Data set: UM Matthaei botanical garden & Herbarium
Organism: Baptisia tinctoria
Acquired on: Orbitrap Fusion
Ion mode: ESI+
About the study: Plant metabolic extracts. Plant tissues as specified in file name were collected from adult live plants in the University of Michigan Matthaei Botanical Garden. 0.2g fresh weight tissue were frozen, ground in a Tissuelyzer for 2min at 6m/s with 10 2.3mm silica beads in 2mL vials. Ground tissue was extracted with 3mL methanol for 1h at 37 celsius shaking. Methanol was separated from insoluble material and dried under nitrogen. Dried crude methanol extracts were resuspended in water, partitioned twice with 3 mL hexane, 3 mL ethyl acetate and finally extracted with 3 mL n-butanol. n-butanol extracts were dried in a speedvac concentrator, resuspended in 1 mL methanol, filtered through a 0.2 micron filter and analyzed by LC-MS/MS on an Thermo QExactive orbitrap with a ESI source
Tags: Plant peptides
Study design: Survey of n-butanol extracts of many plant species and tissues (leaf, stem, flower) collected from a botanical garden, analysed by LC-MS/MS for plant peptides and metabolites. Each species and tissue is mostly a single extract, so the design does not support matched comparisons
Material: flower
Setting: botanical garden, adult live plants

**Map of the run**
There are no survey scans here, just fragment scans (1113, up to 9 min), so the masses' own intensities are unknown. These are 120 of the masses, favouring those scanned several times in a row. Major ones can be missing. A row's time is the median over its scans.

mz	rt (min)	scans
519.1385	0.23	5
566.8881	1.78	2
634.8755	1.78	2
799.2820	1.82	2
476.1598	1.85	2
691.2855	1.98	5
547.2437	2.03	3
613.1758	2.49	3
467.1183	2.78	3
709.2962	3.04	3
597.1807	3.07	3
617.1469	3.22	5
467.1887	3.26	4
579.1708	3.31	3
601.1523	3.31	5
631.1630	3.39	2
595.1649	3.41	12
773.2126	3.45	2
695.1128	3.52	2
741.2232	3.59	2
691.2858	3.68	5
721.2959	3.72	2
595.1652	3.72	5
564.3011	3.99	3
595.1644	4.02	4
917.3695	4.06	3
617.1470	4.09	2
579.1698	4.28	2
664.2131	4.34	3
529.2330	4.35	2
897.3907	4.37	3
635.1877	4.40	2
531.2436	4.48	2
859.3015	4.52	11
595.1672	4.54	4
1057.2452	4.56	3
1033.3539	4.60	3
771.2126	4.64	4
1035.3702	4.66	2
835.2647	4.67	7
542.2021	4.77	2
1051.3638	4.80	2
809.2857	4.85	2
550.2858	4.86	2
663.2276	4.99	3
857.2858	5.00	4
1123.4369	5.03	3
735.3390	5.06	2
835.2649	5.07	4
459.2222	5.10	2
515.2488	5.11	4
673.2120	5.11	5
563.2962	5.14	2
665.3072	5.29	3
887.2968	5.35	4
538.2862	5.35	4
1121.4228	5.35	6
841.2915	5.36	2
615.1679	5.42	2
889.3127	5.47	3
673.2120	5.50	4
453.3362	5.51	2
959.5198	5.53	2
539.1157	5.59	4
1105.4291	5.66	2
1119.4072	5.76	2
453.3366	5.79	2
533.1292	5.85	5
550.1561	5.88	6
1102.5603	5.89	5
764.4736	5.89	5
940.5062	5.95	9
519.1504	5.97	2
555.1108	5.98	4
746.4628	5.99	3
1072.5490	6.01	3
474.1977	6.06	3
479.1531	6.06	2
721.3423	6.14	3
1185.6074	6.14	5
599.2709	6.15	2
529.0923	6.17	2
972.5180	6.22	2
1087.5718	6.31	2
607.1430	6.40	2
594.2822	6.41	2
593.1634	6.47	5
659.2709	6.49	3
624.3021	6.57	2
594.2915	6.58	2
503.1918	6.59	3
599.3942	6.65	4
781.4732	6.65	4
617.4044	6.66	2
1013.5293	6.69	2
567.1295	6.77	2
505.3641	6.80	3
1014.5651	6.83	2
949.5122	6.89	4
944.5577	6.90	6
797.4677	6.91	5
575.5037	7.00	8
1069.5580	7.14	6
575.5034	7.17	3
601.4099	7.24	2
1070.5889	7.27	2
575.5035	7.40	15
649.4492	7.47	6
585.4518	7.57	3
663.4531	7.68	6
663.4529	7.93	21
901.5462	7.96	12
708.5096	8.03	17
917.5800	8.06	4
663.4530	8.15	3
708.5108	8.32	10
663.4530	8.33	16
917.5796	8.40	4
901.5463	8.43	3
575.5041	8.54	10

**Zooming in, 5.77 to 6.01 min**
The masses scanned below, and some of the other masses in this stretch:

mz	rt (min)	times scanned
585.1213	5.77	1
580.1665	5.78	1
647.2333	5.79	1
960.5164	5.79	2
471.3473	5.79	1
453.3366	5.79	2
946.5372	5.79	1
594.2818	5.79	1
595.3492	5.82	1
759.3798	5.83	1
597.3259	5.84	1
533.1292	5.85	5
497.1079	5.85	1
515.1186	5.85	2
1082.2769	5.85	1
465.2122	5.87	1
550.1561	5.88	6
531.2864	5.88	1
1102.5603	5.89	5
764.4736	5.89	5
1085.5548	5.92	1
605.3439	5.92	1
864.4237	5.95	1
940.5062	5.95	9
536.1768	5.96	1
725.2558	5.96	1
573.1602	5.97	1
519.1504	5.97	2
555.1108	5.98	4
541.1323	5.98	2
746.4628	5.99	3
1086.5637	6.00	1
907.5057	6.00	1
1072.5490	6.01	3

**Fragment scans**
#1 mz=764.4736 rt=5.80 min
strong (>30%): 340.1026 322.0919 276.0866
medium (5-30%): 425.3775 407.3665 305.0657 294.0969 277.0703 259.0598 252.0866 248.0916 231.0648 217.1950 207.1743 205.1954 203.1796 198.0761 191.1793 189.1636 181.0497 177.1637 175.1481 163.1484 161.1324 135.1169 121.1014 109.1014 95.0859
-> Small ions: 163.1484 C12H19+, 161.1324 C12H17+, 135.1169 C10H15+, 121.1014 C9H13+, 109.1014 C8H13+, 95.0859 C7H11+. No formula scored well. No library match.

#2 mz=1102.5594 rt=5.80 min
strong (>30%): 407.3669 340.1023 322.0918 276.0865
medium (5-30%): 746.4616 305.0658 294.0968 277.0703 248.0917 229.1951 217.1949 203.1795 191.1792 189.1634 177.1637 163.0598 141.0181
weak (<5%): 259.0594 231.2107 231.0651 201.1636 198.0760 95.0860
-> Small ions: 163.0598 C6H11O5+, 141.0181 C6H5O4+. No formula scored well. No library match.

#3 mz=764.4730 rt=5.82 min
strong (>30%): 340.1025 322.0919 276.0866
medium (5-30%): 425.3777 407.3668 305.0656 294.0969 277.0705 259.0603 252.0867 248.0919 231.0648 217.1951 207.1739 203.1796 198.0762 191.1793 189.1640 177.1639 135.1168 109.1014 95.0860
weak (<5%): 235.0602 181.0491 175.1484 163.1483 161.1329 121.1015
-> Small ions: 135.1168 C10H15+, 109.1014 C8H13+, 95.0860 C7H11+. No formula scored well. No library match.

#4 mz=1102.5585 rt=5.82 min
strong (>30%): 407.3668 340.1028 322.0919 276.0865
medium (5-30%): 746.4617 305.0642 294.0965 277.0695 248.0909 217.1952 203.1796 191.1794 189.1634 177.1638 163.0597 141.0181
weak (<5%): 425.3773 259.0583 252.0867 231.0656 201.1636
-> Tentative composition C50H88NO25+. This ion alone may not settle the call.
Assigned peaks:
- 141.0181: C6H5O4+
- 163.0597: C6H11O5+
- 177.1638: C13H21+
- 189.1634: C14H21+
- 191.1794: C14H23+
- 201.1636: C15H21+
- 203.1796: C15H23+
- 217.1952: C16H25+
- 231.0656: C13H11O4+
- 248.0909: C13H14NO4+
- 252.0867: C12H14NO5+
- 276.0865: C14H14NO5+
- 294.0965: C14H16NO6+
- 322.0919: C15H16NO7+
- 340.1028: C15H18NO8+
- 407.3668: C30H47+
- 425.3773: C30H49O+

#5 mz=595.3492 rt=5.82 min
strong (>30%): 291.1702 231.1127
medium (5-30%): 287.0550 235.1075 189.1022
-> Candidate ion formulas, none certain: C33H47N4O6+ 0.10. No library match.

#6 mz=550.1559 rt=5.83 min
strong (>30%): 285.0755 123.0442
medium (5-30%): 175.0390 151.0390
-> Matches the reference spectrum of Maackiain-3-O-glucosyl-6''-O-malonate. Formula C25H24O13, ion [M+NH4]+, structure O=C(O)CC(=O)OCC1OC(Oc2ccc3c(c2)OCC2c4cc5c(cc4OC32)OCO5)C(O)C(O)C1O. No standard was run, so an isomer is possible. Belongs to Isoflavonoids.
Assigned peaks:
- 123.0442: C7H7O2+
- 151.0390: C8H7O3+
- 175.0390: C10H7O3+
- 285.0755: C16H13O5+

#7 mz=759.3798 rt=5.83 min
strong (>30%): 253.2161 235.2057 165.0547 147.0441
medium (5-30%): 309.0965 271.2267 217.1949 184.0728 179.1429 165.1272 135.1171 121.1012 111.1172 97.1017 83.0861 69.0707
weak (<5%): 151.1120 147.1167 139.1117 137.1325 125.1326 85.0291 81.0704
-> Candidate ion formulas, none certain: C37H59O16+ 0.71. Top candidate: [M+H]+ of C37H58O16. Assuming C37H59O16+: fragments: 309.0965 C15H17O7+, 271.2267 C16H31O3+, 253.2161 C16H29O2+, 235.2057 C16H27O+, 217.1949 C16H25+, 179.1429 C12H19O+, 165.1272 C11H17O+, 165.0547 C9H9O3+, 151.1120 C10H15O+, 147.1167 C11H15+, 147.0441 C9H7O2+, 139.1117 C9H15O+, 137.1325 C10H17+, 135.1171 C10H15+, 125.1326 C9H17+, 121.1012 C9H13+, 111.1172 C8H15+, 97.1017 C7H13+, 85.0291 C4H5O2+, 83.0861 C6H11+, 81.0704 C6H9+, 69.0707 C5H9+. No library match.

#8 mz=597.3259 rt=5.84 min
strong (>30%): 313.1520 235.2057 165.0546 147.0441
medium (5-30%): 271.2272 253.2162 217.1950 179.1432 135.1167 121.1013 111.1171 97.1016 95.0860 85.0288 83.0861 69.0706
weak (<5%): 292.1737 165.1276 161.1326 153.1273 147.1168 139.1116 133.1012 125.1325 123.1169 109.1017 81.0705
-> Ion C31H49O11+, likely [M+H]+ of C31H48O11; structure open.
Assigned peaks:
- 69.0706: C5H9+
- 81.0705: C6H9+
- 83.0861: C6H11+
- 85.0288: C4H5O2+
- 95.0860: C7H11+
- 97.1016: C7H13+
- 109.1017: C8H13+
- 111.1171: C8H15+
- 121.1013: C9H13+
- 123.1169: C9H15+
- 125.1325: C9H17+
- 133.1012: C10H13+
- 135.1167: C10H15+
- 139.1116: C9H15O+
- 147.0441: C9H7O2+
- 147.1168: C11H15+
- 153.1273: C10H17O+
- 161.1326: C12H17+
- 165.0546: C9H9O3+
- 165.1276: C11H17O+
- 179.1432: C12H19O+
- 217.1950: C16H25+
- 235.2057: C16H27O+
- 253.2162: C16H29O2+
- 271.2272: C16H31O3+

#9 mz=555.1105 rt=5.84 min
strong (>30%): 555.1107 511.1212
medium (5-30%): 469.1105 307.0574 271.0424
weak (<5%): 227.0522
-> [M+Na]+ of C25H24O13; probably Maackiain-3-O-glucosyl-6''-O-malonate, O=C(O)CC(=O)OCC1OC(Oc2ccc3c(c2)OCC2c4cc5c(cc4OC32)OCO5)C(O)C(O)C1O or a near isomer. Likely class: Isoflavonoids.
Assigned peaks:
- 227.0522: C8H12NaO6+
- 271.0424: C9H12NaO8+
- 307.0574: C16H12NaO5+
- 469.1105: C22H22NaO10+ loss of C3H2O3
- 511.1212: C24H24NaO11+ loss of CO2
- 555.1107: C25H24NaO13+ (precursor)
Structure candidates for C25H24O13 [M+Na]+, most likely first:
- 0.25 Maackiain-3-O-glucosyl-6''-O-malonate, O=C(O)CC(=O)OCC1OC(Oc2ccc3c(c2)OCC2c4cc5c(cc4OC32)OCO5)C(O)C(O)C1O
- 0.15 COc1ccc(-c2cc(=O)c3c(O)cc(OC4OC(COC(=O)CC(=O)O)C(O)C(O)C4O)cc3o2)cc1
- 0.13 Biochanin A 7-(6-malonylglucoside), COc1ccc(-c2coc3cc(OC4OC(COC(=O)CC(=O)O)C(O)C(O)C4O)cc(O)c3c2=O)cc1
- 0.47 something else

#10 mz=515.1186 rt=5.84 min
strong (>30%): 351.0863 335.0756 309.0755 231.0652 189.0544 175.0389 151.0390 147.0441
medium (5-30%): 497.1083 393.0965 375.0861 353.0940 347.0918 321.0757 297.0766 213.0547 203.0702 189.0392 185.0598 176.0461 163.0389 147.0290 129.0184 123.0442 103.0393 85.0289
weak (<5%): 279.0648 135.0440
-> Ion C25H23O12+, likely [M+H]+ of C25H22O12; structure open.
Assigned peaks:
- 85.0289: C4H5O2+
- 103.0393: C4H7O3+
- 123.0442: C7H7O2+
- 129.0184: C5H5O4+
- 135.0440: C8H7O2+
- 147.0290: C5H7O5+
- 147.0441: C9H7O2+
- 151.0390: C8H7O3+
- 163.0389: C9H7O3+
- 175.0389: C10H7O3+
- 185.0598: C12H9O2+
- 189.0392: C7H9O6+
- 189.0544: C11H9O3+
- 203.0702: C12H11O3+
- 213.0547: C13H9O3+
- 231.0652: C13H11O4+
- 279.0648: C17H11O4+
- 297.0766: C17H13O5+
- 309.0755: C18H13O5+
- 321.0757: C19H13O5+
- 335.0756: C16H15O8+
- 347.0918: C21H15O5+
- 351.0863: C20H15O6+
- 375.0861: C22H15O6+
- 393.0965: C22H17O7+
- 497.1083: C25H21O11+ loss of H2O
Structure candidates for C25H22O12 [M+H]+, most likely first:
- 0.15 O=C(O)CC(=O)OCC1OC2c3cc4c(cc3OC2C(O)C1O)OCC1c2cc3c(cc2OC41)OCO3 (in silico)
- 0.85 something else

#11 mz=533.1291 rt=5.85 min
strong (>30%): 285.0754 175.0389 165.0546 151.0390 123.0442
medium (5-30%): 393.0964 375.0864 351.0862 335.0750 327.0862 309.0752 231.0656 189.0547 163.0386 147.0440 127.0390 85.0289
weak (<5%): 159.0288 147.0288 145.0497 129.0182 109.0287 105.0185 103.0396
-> Comes out with scan 6, and together they fit one molecule, C25H24O13, as [M+NH4]+ there and [M+H]+ here. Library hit: Maackiain-3-O-glucosyl-6''-O-malonate; C25H24O13; [M+H]+; O=C(O)CC(=O)OCC1OC(Oc2ccc3c(c2)OCC2c4cc5c(cc4OC32)OCO5)C(O)C(O)C1O. A positional isomer or stereoisomer could give the same spectrum.
Assigned peaks:
- 85.0289: C4H5O2+
- 105.0185: C3H5O4+
- 123.0442: C7H7O2+
- 127.0390: C6H7O3+
- 145.0497: C6H9O4+
- 147.0440: C9H7O2+
- 151.0390: C8H7O3+
- 159.0288: C6H7O5+
- 163.0386: C9H7O3+
- 165.0546: C9H9O3+
- 175.0389: C10H7O3+
- 189.0547: C11H9O3+
- 285.0754: C16H13O5+
- 309.0752: C18H13O5+
- 327.0862: C18H15O6+
- 351.0862: C20H15O6+
- 393.0964: C22H17O7+

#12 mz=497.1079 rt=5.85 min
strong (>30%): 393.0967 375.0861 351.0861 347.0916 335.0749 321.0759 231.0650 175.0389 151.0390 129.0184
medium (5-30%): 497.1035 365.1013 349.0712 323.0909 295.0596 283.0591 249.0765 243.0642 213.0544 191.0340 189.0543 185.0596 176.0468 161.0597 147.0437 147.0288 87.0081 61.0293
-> Comes out with scan 10, and the two masses fit one molecule, C25H22O12, as [M+H]+ there and [M+H-H2O]+ here. So this ion is probably C25H21O11+.
Assigned peaks:
- 61.0293: C2H5O2+
- 87.0081: C3H3O3+
- 129.0184: C5H5O4+
- 147.0288: C5H7O5+
- 147.0437: C9H7O2+
- 151.0390: C8H7O3+
- 161.0597: C10H9O2+
- 175.0389: C10H7O3+
- 176.0468: C10H8O3+•
- 185.0596: C12H9O2+
- 189.0543: C11H9O3+
- 191.0340: C10H7O4+
- 213.0544: C13H9O3+
- 231.0650: C13H11O4+
- 243.0642: C14H11O4+
- 249.0765: C13H13O5+
- 295.0596: C17H11O5+
- 321.0759: C19H13O5+
- 323.0909: C19H15O5+
- 347.0916: C21H15O5+
- 349.0712: C20H13O6+
- 351.0861: C20H15O6+
- 365.1013: C21H17O6+
- 375.0861: C22H15O6+
- 393.0967: C22H17O7+
- 497.1035: C25H21O11+ (precursor)

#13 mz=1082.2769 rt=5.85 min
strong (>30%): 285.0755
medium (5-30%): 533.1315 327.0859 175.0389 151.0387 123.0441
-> Elutes with scan 6, and the two masses fit one molecule, C25H24O13, as [M+NH4]+ there and [2M+NH4]+ here. [2M+NH4]+ of C25H24O13; probably Maackiain-3-O-glucosyl-6''-O-malonate, O=C(O)CC(=O)OCC1OC(Oc2ccc3c(c2)OCC2c4cc5c(cc4OC32)OCO5)C(O)C(O)C1O or a near isomer. This ion alone may not settle the call.
Assigned peaks:
- 123.0441: C7H7O2+
- 151.0387: C8H7O3+
- 175.0389: C10H7O3+
- 285.0755: C16H13O5+
- 327.0859: C18H15O6+

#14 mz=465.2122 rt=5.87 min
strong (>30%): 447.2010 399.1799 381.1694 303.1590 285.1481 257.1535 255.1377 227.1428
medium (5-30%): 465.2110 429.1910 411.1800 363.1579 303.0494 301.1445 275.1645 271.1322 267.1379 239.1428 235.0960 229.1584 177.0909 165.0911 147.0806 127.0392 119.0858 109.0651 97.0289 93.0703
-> Tentative composition C24H33O9+.
Assigned peaks:
- 93.0703: C7H9+
- 97.0289: C5H5O2+
- 109.0651: C7H9O+
- 119.0858: C9H11+
- 127.0392: C6H7O3+
- 147.0806: C10H11O+
- 165.0911: C10H13O2+
- 177.0909: C11H13O2+
- 227.1428: C16H19O+
- 229.1584: C16H21O+
- 235.0960: C13H15O4+
- 239.1428: C17H19O+
- 255.1377: C17H19O2+
- 257.1535: C17H21O2+
- 267.1379: C18H19O2+
- 271.1322: C17H19O3+
- 275.1645: C17H23O3+
- 285.1481: C18H21O3+
- 303.1590: C18H23O4+
- 381.1694: C23H25O5+
- 399.1799: C23H27O6+
- 411.1800: C24H27O6+ loss of 3 H2O
- 429.1910: C24H29O7+ loss of 2 H2O
- 447.2010: C24H31O8+ loss of H2O
- 465.2110: C24H33O9+ (precursor)

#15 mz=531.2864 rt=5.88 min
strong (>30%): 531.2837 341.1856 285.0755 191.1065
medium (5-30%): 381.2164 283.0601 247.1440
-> Candidate ion formulas, none certain: C32H39N2O5+ 0.17. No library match.

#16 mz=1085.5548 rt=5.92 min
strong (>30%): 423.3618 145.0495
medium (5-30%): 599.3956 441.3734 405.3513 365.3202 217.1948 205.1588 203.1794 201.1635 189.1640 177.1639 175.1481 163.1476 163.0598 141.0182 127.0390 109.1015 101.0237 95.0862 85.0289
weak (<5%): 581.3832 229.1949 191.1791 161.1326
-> Tentatively CC1=C(O)C(=O)CC(OC2CC(C)(C)CC3C4=CCC5C6(C)CCC(OC7OC(C(=O)O)C(O)C(O)C7OC7OC(CO)C(O)C(O)C7OC7OC(CO)C(O)C(O)C7O)C(C)(CO)C6CCC5(C)C4(C)CCC23C)O1 or a related isomer (C54H84O22, [M+H]+).
Assigned peaks:
- 85.0289: C4H5O2+
- 95.0862: C7H11+
- 101.0237: C4H5O3+
- 109.1015: C8H13+
- 127.0390: C6H7O3+
- 141.0182: C6H5O4+
- 145.0495: C6H9O4+
- 161.1326: C12H17+
- 163.0598: C6H11O5+
- 163.1476: C12H19+
- 175.1481: C13H19+
- 177.1639: C13H21+
- 189.1640: C14H21+
- 191.1791: C14H23+
- 201.1635: C15H21+
- 203.1794: C15H23+
- 205.1588: C14H21O+
- 217.1948: C16H25+
- 229.1949: C17H25+
- 365.3202: C27H41+
- 405.3513: C30H45+
- 423.3618: C30H47O+
- 441.3734: C30H49O2+
- 599.3956: C36H55O7+

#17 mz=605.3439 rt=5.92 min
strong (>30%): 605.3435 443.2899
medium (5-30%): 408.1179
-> The ion is C35H50NaO7+. This ion alone may not settle the call.

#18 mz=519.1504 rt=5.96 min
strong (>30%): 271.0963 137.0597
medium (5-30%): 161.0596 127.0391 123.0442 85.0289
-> Tentatively 6'-Malonyl-3-Glu Medicarpin (NMR), COc1ccc2c(c1)OC1c3ccc(OC4OC(COC(=O)CC(=O)O)C(O)C(O)C4O)cc3OCC21 or a related isomer (C25H26O12, [M+H]+). Likely class: Isoflavonoids.
Assigned peaks:
- 85.0289: C4H5O2+
- 123.0442: C7H7O2+
- 127.0391: C6H7O3+
- 137.0597: C8H9O2+
- 161.0596: C10H9O2+
- 271.0963: C16H15O4+

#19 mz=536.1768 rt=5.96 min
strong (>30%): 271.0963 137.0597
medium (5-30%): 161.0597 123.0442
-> Elutes with scan 18, and the two masses fit one molecule, C25H26O12, as [M+H]+ there and [M+NH4]+ here. [M+NH4]+ of C25H26O12; probably 6'-Malonyl-3-Glu Medicarpin (NMR), COc1ccc2c(c1)OC1c3ccc(OC4OC(COC(=O)CC(=O)O)C(O)C(O)C4O)cc3OCC21 or a near isomer.
Assigned peaks:
- 123.0442: C7H7O2+
- 137.0597: C8H9O2+
- 161.0597: C10H9O2+
- 271.0963: C16H15O4+

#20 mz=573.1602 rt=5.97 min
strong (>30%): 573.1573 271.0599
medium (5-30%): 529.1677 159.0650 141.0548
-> Tentative composition C28H29O13+.
Assigned peaks:
- 141.0548: C7H9O3+
- 159.0650: C7H11O4+
- 271.0599: C15H11O5+
- 573.1573: C28H29O13+ (precursor)

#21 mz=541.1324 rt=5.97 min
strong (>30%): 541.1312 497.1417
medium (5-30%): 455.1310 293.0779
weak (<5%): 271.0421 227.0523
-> Appears at about the same time as scan 19, and together they fit one molecule, C25H26O12, as [M+NH4]+ there and [M+Na]+ here. [M+Na]+ of C25H26O12; probably 6'-Malonyl-3-Glu Medicarpin (NMR), COc1ccc2c(c1)OC1c3ccc(OC4OC(COC(=O)CC(=O)O)C(O)C(O)C4O)cc3OCC21 or a near isomer. Likely class: Isoflavonoids.
Assigned peaks:
- 227.0523: C8H12NaO6+
- 271.0421: C9H12NaO8+
- 293.0779: C16H14NaO4+
- 455.1310: C22H24NaO9+ loss of C3H2O3
- 497.1417: C24H26NaO10+ loss of CO2
- 541.1312: C25H26NaO12+ (precursor)
Structure candidates for C25H26O12 [M+Na]+, most likely first:
- 0.47 6'-Malonyl-3-Glu Medicarpin (NMR), COc1ccc2c(c1)OC1c3ccc(OC4OC(COC(=O)CC(=O)O)C(O)C(O)C4O)cc3OCC21
- 0.04 COc1ccc2c(c1)OCC1c3ccc(OC4OC(COC(=O)CC(=O)O)C(O)C(O)C4O)cc3OC21 (in silico)
- 0.49 something else

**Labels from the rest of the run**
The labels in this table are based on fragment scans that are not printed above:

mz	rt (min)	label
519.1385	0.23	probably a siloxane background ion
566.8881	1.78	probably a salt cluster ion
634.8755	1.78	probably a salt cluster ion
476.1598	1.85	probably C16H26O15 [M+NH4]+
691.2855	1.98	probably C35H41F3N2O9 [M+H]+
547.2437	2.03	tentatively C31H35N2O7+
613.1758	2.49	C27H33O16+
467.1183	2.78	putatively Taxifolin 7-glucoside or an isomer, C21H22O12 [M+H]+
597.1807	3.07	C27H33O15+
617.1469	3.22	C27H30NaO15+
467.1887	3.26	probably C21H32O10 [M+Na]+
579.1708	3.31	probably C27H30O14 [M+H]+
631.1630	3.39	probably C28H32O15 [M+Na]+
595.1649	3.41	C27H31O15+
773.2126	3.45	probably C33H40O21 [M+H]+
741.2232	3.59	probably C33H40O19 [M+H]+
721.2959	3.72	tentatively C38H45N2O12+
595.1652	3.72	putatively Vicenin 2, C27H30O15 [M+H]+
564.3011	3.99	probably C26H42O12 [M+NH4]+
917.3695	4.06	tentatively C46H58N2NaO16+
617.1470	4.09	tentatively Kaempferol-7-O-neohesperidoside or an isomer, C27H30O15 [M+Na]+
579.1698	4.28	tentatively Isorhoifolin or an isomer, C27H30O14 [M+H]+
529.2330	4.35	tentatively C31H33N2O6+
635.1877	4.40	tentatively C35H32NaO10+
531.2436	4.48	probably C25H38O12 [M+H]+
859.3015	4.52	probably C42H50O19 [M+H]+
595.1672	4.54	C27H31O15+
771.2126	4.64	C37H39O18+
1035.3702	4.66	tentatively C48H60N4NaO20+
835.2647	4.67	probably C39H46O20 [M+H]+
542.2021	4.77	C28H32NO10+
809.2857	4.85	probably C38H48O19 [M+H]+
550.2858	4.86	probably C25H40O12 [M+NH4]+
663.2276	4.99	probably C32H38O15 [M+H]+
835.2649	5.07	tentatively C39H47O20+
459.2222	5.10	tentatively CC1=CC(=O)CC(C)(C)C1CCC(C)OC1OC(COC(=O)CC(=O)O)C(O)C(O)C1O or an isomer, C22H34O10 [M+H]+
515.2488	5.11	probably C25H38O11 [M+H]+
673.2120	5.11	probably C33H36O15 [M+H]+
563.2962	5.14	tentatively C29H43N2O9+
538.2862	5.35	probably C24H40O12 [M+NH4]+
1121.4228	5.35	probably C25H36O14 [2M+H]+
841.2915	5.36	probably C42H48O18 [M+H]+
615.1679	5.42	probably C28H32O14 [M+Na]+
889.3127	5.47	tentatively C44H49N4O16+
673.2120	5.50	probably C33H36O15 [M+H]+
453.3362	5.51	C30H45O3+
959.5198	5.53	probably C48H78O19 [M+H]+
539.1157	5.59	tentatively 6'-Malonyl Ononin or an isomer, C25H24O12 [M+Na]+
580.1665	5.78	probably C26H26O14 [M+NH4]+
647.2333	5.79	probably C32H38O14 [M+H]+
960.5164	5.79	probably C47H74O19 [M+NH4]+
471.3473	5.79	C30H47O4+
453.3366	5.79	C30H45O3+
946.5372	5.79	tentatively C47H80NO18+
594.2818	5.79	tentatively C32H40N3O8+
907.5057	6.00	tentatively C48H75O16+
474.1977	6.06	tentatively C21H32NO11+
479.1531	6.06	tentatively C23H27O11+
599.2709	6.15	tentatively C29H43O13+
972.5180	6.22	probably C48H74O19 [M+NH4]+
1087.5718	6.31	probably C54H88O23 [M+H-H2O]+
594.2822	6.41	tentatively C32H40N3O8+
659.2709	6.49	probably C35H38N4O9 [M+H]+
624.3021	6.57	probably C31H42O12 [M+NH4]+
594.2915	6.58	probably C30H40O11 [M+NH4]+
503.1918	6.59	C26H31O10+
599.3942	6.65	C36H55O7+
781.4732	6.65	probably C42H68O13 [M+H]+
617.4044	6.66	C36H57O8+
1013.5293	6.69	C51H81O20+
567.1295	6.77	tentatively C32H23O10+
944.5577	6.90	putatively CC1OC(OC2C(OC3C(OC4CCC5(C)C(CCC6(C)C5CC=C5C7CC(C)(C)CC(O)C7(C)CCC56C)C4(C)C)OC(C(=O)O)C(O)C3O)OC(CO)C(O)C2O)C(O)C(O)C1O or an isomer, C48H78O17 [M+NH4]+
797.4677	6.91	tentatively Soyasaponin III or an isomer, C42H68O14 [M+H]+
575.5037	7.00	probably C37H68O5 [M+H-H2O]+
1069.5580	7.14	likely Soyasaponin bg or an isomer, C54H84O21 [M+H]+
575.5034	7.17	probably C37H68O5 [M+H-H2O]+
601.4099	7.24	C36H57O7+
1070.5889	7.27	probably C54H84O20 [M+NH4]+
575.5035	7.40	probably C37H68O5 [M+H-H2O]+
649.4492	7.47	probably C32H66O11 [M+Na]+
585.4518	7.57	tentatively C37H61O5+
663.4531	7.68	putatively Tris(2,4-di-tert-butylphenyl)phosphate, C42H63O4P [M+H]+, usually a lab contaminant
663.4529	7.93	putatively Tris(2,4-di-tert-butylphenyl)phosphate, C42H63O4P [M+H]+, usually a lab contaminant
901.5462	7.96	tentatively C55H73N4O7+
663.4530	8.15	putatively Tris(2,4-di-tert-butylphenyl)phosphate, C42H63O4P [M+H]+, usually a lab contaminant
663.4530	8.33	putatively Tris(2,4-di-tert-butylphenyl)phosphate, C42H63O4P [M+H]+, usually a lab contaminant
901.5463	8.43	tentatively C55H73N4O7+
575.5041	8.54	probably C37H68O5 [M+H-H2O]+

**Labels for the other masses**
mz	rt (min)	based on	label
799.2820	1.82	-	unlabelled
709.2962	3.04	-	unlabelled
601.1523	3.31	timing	probably [M+Na]+ of the molecule that gives 579.1708 (C27H30O14)
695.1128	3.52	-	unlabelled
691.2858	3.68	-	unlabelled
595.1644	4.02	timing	probably [M+H]+ of the molecule that gives 617.1470 (tentatively Kaempferol-7-O-neohesperidoside or an isomer)
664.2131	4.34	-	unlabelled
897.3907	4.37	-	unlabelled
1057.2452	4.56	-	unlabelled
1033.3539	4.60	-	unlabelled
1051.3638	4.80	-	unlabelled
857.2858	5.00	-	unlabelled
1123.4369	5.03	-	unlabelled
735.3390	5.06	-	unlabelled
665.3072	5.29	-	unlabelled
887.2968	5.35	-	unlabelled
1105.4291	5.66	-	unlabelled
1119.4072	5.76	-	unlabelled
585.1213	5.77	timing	probably [M+Na]+ of the molecule that gives 580.1665 (C26H26O14)
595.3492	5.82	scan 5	unlabelled
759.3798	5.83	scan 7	unlabelled
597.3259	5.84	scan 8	probably C31H48O11 [M+H]+
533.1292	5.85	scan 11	putatively Maackiain-3-O-glucosyl-6''-O-malonate or an isomer, C25H24O13 [M+H]+
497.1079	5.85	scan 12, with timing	probably [M+H-2H2O]+ of the molecule that gives 533.1292 (putatively Maackiain-3-O-glucosyl-6''-O-malonate or an isomer)
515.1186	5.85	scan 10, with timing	probably [M+H-H2O]+ of the molecule that gives 533.1292 (putatively Maackiain-3-O-glucosyl-6''-O-malonate or an isomer)
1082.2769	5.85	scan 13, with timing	probably [2M+NH4]+ of the molecule that gives 533.1292 (putatively Maackiain-3-O-glucosyl-6''-O-malonate or an isomer)
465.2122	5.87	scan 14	tentatively C24H33O9+
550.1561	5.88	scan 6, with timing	probably [M+NH4]+ of the molecule that gives 533.1292 (putatively Maackiain-3-O-glucosyl-6''-O-malonate or an isomer)
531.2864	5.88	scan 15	unlabelled
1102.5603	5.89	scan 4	tentatively C50H88NO25+
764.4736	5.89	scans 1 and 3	unlabelled
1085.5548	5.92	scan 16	tentatively CC1=C(O)C(=O)CC(OC2CC(C)(C)CC3C4=CCC5C6(C)CCC(OC7OC(C(=O)O)C(O)C(O)C7OC7OC(CO)C(O)C(O)C7OC7OC(CO)C(O)C(O)C7O)C(C)(CO)C6CCC5(C)C4(C)CCC23C)O1 or an isomer, C54H84O22 [M+H]+
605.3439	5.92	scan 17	probably C35H50NaO7+
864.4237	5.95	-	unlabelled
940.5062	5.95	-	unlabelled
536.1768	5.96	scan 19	likely 6'-Malonyl-3-Glu Medicarpin (NMR) or an isomer, C25H26O12 [M+NH4]+
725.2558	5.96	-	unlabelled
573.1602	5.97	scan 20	tentatively C28H29O13+
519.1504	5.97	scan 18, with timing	probably [M+H]+ of the molecule that gives 536.1768 (likely 6'-Malonyl-3-Glu Medicarpin (NMR) or an isomer)
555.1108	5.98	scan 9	likely Maackiain-3-O-glucosyl-6''-O-malonate or an isomer, C25H24O13 [M+Na]+
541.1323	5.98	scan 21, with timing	probably [M+Na]+ of the molecule that gives 536.1768 (likely 6'-Malonyl-3-Glu Medicarpin (NMR) or an isomer)
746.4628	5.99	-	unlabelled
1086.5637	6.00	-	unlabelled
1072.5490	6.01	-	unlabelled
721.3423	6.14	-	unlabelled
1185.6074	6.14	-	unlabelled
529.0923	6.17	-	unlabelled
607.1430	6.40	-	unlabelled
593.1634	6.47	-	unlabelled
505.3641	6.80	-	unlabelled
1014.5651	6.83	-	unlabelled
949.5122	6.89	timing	probably [M+Na]+ of the molecule that gives 944.5577 (C48H78O17)
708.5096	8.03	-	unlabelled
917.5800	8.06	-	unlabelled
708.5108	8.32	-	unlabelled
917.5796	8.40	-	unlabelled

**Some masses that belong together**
- At 3.31 min, 2 masses probably come from one molecule, C27H30O14: 579.1708 [M+H]+ and 601.1523 [M+Na]+.
- At 4.09 min, 2 masses probably come from one molecule, tentatively Kaempferol-7-O-neohesperidoside or an isomer (C27H30O15): 617.1470 [M+Na]+ and 595.1644 [M+H]+.
- At 5.78 min, 2 masses probably come from one molecule, C26H26O14: 580.1665 [M+NH4]+ and 585.1213 [M+Na]+.
- At 5.85 min, 5 masses probably come from one molecule, putatively Maackiain-3-O-glucosyl-6''-O-malonate or an isomer (C25H24O13): 533.1292 [M+H]+, 550.1561 [M+NH4]+, 515.1186 [M+H-H2O]+, 497.1079 [M+H-2H2O]+ and 1082.2769 [2M+NH4]+.
- At 5.96 min, 3 masses probably come from one molecule, likely 6'-Malonyl-3-Glu Medicarpin (NMR) or an isomer (C25H26O12): 536.1768 [M+NH4]+, 519.1504 [M+H]+ and 541.1323 [M+Na]+.
- At 6.90 min, 2 masses probably come from one molecule, putatively CC1OC(OC2C(OC3C(OC4CCC5(C)C(CCC6(C)C5CC=C5C7CC(C)(C)CC(O)C7(C)CCC56C)C4(C)C)OC(C(=O)O)C(O)C3O)OC(CO)C(O)C2O)C(O)C(O)C1O or an isomer (C48H78O17): 944.5577 [M+NH4]+ and 949.5122 [M+Na]+.